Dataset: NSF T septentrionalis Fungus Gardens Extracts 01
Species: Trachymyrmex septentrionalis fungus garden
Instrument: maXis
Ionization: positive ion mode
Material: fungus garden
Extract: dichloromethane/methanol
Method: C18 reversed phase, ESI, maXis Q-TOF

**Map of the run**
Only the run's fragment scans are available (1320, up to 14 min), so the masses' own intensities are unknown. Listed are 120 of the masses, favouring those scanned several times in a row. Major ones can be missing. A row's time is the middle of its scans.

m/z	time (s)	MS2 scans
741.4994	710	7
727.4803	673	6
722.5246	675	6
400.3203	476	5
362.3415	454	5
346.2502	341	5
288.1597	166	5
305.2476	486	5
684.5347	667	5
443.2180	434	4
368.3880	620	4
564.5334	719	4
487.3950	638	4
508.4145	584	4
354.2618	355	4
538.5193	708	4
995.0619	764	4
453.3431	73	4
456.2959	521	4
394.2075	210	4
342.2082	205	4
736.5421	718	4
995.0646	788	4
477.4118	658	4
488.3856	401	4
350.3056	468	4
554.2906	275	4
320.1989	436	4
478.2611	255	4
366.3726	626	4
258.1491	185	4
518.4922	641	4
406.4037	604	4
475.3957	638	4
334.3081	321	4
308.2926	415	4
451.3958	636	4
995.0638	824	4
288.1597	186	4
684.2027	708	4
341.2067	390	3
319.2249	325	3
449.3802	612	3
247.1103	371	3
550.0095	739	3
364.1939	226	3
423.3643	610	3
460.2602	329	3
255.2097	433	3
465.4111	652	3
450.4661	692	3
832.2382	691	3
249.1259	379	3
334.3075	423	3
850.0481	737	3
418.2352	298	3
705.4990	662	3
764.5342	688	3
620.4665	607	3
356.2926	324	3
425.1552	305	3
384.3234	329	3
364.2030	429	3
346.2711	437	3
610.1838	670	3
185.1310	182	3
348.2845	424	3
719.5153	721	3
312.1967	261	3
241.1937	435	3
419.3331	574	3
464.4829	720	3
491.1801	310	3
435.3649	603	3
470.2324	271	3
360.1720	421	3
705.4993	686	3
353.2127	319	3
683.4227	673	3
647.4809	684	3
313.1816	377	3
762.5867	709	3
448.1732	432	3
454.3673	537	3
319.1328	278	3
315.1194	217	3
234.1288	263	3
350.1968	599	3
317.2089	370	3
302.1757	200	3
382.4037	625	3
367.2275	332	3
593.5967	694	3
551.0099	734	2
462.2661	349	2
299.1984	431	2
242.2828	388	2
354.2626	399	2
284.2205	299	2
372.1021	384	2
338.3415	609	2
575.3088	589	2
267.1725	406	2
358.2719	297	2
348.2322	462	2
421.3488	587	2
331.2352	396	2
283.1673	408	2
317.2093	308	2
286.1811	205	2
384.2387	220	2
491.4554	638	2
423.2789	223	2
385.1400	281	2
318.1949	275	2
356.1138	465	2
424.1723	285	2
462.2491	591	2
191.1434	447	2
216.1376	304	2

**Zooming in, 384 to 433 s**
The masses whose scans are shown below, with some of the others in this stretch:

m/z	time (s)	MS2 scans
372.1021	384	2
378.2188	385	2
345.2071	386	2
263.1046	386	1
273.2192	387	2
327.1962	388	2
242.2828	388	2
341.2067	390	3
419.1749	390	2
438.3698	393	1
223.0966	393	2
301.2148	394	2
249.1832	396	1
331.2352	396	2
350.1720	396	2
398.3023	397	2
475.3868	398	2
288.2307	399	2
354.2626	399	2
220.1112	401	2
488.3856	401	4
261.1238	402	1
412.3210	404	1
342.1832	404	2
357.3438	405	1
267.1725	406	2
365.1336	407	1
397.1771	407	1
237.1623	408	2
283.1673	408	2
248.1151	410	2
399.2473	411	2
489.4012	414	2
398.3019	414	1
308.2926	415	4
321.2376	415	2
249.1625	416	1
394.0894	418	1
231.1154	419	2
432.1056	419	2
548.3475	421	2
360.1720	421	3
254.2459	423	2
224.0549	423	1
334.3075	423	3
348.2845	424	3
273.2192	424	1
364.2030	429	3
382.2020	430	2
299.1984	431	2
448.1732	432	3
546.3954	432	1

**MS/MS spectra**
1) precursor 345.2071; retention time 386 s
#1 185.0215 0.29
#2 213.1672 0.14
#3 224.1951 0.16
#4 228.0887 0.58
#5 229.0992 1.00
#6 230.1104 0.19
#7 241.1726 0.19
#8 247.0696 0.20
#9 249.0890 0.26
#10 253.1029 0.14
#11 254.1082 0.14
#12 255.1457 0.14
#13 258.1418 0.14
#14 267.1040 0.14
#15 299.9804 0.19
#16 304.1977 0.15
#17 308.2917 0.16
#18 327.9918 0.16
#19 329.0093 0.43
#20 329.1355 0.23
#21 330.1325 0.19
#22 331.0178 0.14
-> Best ion formula, uncertain: C21H29O4+. This scan alone may not settle the call.

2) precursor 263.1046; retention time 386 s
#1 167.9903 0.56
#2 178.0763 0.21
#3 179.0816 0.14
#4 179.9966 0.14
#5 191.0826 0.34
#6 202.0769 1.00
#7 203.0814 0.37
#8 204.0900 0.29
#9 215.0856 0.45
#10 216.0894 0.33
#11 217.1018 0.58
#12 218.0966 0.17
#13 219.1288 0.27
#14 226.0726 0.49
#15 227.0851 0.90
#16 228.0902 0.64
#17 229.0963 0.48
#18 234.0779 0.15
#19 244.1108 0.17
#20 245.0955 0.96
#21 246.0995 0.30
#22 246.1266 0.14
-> Tentative formulas, best first: C10H19N2O4S+, score 0.18.

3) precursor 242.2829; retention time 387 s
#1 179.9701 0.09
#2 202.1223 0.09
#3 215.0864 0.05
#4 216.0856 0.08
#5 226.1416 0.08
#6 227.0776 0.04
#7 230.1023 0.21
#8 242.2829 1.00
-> Best ion formula, uncertain: C16H36N+. This scan alone may not settle the call.

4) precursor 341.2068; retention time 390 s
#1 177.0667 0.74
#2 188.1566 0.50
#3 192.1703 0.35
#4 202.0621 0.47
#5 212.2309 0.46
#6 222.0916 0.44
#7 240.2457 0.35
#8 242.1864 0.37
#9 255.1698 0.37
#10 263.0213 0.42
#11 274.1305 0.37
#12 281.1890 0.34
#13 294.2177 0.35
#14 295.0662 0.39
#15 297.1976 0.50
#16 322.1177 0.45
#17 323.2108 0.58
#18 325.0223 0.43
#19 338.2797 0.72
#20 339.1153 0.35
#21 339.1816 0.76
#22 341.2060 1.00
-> Best ion formula, uncertain: C20H30NaO3+. This ion alone may not settle the call.

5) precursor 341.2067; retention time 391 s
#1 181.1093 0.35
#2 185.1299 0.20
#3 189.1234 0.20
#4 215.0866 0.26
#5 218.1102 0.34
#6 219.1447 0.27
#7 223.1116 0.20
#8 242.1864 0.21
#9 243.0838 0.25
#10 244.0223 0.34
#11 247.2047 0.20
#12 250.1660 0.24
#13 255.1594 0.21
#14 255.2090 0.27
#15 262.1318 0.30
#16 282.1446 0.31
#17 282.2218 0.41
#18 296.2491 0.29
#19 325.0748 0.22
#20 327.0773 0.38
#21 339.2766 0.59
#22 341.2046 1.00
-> Best ion formula, uncertain: C20H30NaO3+. This ion alone may not settle the call.

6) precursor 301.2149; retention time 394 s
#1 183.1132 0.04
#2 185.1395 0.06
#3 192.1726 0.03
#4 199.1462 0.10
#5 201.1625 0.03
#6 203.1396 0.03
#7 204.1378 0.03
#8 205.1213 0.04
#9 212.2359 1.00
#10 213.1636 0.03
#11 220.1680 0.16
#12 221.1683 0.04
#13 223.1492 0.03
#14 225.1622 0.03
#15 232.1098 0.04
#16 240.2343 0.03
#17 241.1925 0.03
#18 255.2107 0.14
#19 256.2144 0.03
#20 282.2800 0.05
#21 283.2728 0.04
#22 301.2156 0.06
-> The ion is C20H29O2+. This scan alone may not settle the call. Some main peaks are unassigned, so the spectrum may be mixed.

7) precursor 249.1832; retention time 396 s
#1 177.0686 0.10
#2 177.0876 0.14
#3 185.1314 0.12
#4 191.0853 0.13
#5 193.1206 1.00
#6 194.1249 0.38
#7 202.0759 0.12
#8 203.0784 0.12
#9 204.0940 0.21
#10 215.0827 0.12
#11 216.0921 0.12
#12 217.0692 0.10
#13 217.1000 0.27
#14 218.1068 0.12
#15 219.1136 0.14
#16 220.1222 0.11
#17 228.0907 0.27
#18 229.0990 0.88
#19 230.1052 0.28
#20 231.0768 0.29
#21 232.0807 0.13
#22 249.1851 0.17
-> Best ion formula, uncertain: C16H25O2+. This scan alone may not settle the call. Some main peaks are unassigned, so the spectrum may be mixed.

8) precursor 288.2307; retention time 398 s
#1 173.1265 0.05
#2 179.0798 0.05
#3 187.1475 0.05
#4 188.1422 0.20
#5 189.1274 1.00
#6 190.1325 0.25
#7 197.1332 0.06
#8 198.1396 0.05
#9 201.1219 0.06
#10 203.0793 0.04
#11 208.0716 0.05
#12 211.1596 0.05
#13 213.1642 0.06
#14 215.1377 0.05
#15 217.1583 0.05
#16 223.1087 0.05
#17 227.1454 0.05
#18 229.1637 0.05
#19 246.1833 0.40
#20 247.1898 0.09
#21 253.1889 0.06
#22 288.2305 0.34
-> Best ion formula, uncertain: C19H30NO+. This scan alone may not settle the call.
Assigned peaks:
187.1475 C14H19+
189.1274 C13H17O+ loss of C6H13N
213.1642 C16H21+ loss of C3H9NO
217.1583 C15H21O+ loss of C4H9N
288.2305 C19H30NO+ (precursor)

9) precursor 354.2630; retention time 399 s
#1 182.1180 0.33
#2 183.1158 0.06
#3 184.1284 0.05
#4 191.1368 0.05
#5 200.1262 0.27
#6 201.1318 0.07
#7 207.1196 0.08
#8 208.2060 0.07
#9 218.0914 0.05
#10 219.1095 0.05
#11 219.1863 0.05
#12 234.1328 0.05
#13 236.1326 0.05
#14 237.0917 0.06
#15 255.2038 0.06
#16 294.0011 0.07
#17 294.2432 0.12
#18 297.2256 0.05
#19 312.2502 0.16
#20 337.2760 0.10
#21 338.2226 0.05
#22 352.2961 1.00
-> Best ion formula, uncertain: C20H36NO4+.

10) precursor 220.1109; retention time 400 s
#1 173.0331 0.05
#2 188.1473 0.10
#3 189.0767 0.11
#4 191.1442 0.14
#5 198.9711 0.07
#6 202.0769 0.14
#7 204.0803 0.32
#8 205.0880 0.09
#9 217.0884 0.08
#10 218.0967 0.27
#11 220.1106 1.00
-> Best ion formula, uncertain: C16H14N+. This scan alone may not settle the call.

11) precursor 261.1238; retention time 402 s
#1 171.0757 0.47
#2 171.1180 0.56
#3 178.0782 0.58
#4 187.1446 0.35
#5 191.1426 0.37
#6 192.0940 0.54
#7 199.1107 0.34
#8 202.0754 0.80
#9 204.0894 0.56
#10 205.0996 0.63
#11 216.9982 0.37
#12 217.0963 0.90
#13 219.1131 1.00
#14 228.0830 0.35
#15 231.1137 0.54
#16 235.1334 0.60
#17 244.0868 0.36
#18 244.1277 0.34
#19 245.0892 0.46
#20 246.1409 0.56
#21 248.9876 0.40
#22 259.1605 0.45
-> Neutral losses: CH2O to 231.1137, C2H2O to 219.1131.

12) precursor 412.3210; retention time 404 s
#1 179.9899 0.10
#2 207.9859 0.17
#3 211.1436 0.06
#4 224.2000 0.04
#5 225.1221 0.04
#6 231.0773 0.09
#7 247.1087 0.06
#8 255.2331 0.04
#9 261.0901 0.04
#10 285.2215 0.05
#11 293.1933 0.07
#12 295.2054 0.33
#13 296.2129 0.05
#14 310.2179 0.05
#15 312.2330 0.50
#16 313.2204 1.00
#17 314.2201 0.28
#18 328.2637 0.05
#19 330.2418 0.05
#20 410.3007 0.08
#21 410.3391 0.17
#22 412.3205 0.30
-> Best ion formula, uncertain: C27H42NO2+. Some main peaks are unassigned, so the spectrum may be mixed.

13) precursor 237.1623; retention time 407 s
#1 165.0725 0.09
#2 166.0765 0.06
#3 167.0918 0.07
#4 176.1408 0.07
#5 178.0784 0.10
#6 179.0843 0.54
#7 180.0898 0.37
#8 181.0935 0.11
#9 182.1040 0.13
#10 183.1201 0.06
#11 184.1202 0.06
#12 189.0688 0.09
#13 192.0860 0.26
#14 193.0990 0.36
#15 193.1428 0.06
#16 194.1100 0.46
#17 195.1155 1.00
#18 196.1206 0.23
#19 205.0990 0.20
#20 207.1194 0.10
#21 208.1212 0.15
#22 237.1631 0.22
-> Best ion formula, uncertain: C18H21+. This scan alone may not settle the call.

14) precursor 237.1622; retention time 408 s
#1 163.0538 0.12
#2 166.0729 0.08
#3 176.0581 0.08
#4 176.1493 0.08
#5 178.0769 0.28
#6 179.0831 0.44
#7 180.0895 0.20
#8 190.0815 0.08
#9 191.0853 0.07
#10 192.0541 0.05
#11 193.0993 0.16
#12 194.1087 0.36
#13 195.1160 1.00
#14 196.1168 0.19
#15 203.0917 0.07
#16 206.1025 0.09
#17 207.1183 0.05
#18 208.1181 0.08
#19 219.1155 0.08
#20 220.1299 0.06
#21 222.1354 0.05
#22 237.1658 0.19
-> Best ion formula, uncertain: C18H21+. This scan alone may not settle the call.

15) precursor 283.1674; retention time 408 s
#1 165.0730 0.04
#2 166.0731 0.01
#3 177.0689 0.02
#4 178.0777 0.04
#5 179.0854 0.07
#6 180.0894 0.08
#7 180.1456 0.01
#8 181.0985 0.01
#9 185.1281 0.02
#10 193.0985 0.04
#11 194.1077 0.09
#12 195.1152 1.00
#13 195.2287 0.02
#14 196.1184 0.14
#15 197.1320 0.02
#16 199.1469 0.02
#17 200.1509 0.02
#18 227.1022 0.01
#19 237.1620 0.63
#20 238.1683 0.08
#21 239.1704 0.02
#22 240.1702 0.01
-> Neutral losses: CH2O2 to 237.1620. Tentative formulas, best first: C12H28O5P+, score 0.21.

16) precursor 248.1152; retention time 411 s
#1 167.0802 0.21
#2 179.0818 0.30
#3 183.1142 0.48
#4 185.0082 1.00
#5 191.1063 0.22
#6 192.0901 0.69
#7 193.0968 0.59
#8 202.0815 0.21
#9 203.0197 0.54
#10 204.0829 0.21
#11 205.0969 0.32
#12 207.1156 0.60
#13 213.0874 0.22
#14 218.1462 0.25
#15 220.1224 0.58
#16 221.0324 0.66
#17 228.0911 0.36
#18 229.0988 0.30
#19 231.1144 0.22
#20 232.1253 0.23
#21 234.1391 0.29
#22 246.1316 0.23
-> Best ion formula, uncertain: C10H19ClN3O2+. This scan alone may not settle the call. Some main peaks are unassigned, so the spectrum may be mixed.

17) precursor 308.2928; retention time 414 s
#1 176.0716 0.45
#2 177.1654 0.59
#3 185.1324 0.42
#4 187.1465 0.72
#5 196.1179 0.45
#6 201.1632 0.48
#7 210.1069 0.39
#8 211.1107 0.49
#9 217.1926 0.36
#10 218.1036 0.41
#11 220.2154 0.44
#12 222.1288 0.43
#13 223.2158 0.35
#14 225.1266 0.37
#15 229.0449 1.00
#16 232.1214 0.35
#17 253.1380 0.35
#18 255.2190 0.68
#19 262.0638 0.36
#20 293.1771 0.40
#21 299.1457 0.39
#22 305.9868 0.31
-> Best ion formula, uncertain: C20H38NO+. This scan alone may not settle the call. Some main peaks are unassigned, so the spectrum may be mixed.

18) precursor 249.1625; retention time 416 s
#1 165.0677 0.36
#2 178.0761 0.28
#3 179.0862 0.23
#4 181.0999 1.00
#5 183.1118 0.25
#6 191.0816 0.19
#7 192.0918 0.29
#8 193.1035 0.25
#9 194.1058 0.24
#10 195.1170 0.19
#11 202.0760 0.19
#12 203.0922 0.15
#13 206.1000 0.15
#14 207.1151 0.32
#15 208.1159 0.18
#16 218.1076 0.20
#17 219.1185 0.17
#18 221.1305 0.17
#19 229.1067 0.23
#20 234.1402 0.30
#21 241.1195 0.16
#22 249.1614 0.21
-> Neutral losses: C2H4 to 221.1305, C3H6 to 207.1151, C5H8 to 181.0999.

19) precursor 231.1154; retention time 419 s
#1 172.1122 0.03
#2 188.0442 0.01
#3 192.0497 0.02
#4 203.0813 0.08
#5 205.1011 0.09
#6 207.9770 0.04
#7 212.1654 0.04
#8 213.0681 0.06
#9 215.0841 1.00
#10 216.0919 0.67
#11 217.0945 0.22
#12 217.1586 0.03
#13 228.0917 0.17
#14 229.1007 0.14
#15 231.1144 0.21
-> Tentative formulas, best first: C10H19N2O2S+, score 0.52. If C10H19N2O2S+: peaks explained: 215.0841 C9H15N2O2S+, 205.1011 C8H17N2O2S+.

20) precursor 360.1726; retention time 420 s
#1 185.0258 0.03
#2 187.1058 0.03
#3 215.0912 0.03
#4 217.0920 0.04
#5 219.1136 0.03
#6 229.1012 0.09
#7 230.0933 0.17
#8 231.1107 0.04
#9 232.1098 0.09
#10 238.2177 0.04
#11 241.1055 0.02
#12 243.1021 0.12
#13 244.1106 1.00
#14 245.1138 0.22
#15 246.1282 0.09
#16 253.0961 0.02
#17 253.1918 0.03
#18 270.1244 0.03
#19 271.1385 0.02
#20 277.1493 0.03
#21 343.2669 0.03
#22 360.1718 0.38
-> Tentative formulas, best first: C20H27NO3P+, score 0.47.

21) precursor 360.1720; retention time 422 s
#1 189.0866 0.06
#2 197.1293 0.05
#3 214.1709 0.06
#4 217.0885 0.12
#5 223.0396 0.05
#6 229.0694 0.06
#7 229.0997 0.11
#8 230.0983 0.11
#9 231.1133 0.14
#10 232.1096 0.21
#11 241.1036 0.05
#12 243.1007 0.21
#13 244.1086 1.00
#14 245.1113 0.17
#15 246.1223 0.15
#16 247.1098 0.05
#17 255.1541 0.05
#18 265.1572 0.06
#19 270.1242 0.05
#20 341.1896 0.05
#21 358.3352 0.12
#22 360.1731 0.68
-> Best ion formula, uncertain: C19H23FN3O3+.
Candidates for C19H22FN3O3 [M+H]+, with the chance of each:
Grepafloxacin, Cc1c(F)c(N2CCNC(C)C2)cc2c1c(=O)c(C(=O)O)cn2C1CC1 24%
not listed 76%
Assigned peaks:
229.0997 C13H12FN3+•
230.0983 C14H13FNO+
232.1096 C9H15FN3O3+
243.1007 C15H15O3+
246.1223 C13H16N3O2+
255.1541 C18H20F+
360.1731 C19H23FN3O3+ (precursor)

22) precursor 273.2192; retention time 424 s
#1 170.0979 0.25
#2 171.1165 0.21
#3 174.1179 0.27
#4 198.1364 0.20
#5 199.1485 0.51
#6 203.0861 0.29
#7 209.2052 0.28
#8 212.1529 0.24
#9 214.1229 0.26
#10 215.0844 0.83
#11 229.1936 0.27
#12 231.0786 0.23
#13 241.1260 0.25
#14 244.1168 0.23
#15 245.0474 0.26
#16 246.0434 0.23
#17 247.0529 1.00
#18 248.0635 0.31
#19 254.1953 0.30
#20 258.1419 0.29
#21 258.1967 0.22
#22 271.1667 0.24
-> Not annotated.

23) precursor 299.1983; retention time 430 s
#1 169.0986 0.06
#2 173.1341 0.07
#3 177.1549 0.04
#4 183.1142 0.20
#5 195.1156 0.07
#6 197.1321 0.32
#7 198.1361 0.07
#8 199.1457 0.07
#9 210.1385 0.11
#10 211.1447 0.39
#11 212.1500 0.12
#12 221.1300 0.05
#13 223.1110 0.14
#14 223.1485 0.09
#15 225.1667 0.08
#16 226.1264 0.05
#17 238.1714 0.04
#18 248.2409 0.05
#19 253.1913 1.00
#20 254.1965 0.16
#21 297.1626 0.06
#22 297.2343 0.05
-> Tentative formulas, best first: C18H28NaO2+, score 0.12.

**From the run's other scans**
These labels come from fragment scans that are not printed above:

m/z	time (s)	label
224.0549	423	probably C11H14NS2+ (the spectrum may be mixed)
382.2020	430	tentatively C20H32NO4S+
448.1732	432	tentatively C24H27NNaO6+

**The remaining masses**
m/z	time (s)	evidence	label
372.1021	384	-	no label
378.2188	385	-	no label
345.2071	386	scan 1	tentatively C21H29O4+
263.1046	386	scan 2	no label
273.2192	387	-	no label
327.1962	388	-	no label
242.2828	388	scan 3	tentatively C16H36N+
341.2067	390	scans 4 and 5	tentatively C20H30NaO3+
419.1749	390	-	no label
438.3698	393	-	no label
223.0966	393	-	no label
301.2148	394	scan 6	probably C20H29O2+ (the spectrum may be mixed)
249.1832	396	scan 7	tentatively C16H25O2+ (the spectrum may be mixed)
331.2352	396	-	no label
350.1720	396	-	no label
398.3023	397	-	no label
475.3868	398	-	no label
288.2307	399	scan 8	tentatively C19H30NO+
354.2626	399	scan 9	tentatively C20H36NO4+
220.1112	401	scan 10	tentatively C16H14N+
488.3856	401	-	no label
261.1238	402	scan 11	no label
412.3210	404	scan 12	tentatively C27H42NO2+ (the spectrum may be mixed)
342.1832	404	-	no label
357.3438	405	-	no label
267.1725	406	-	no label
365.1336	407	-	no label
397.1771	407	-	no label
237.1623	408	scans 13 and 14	tentatively C18H21+
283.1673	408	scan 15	no label
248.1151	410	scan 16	tentatively C10H19ClN3O2+ (the spectrum may be mixed)
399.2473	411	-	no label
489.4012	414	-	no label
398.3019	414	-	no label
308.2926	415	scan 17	tentatively C20H38NO+ (the spectrum may be mixed)
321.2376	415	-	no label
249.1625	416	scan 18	no label
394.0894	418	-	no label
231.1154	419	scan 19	no label
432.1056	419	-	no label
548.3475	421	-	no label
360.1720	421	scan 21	tentatively C19H23FN3O3+
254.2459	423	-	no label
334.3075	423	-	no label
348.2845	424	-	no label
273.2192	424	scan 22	no label
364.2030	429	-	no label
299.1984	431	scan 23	no label
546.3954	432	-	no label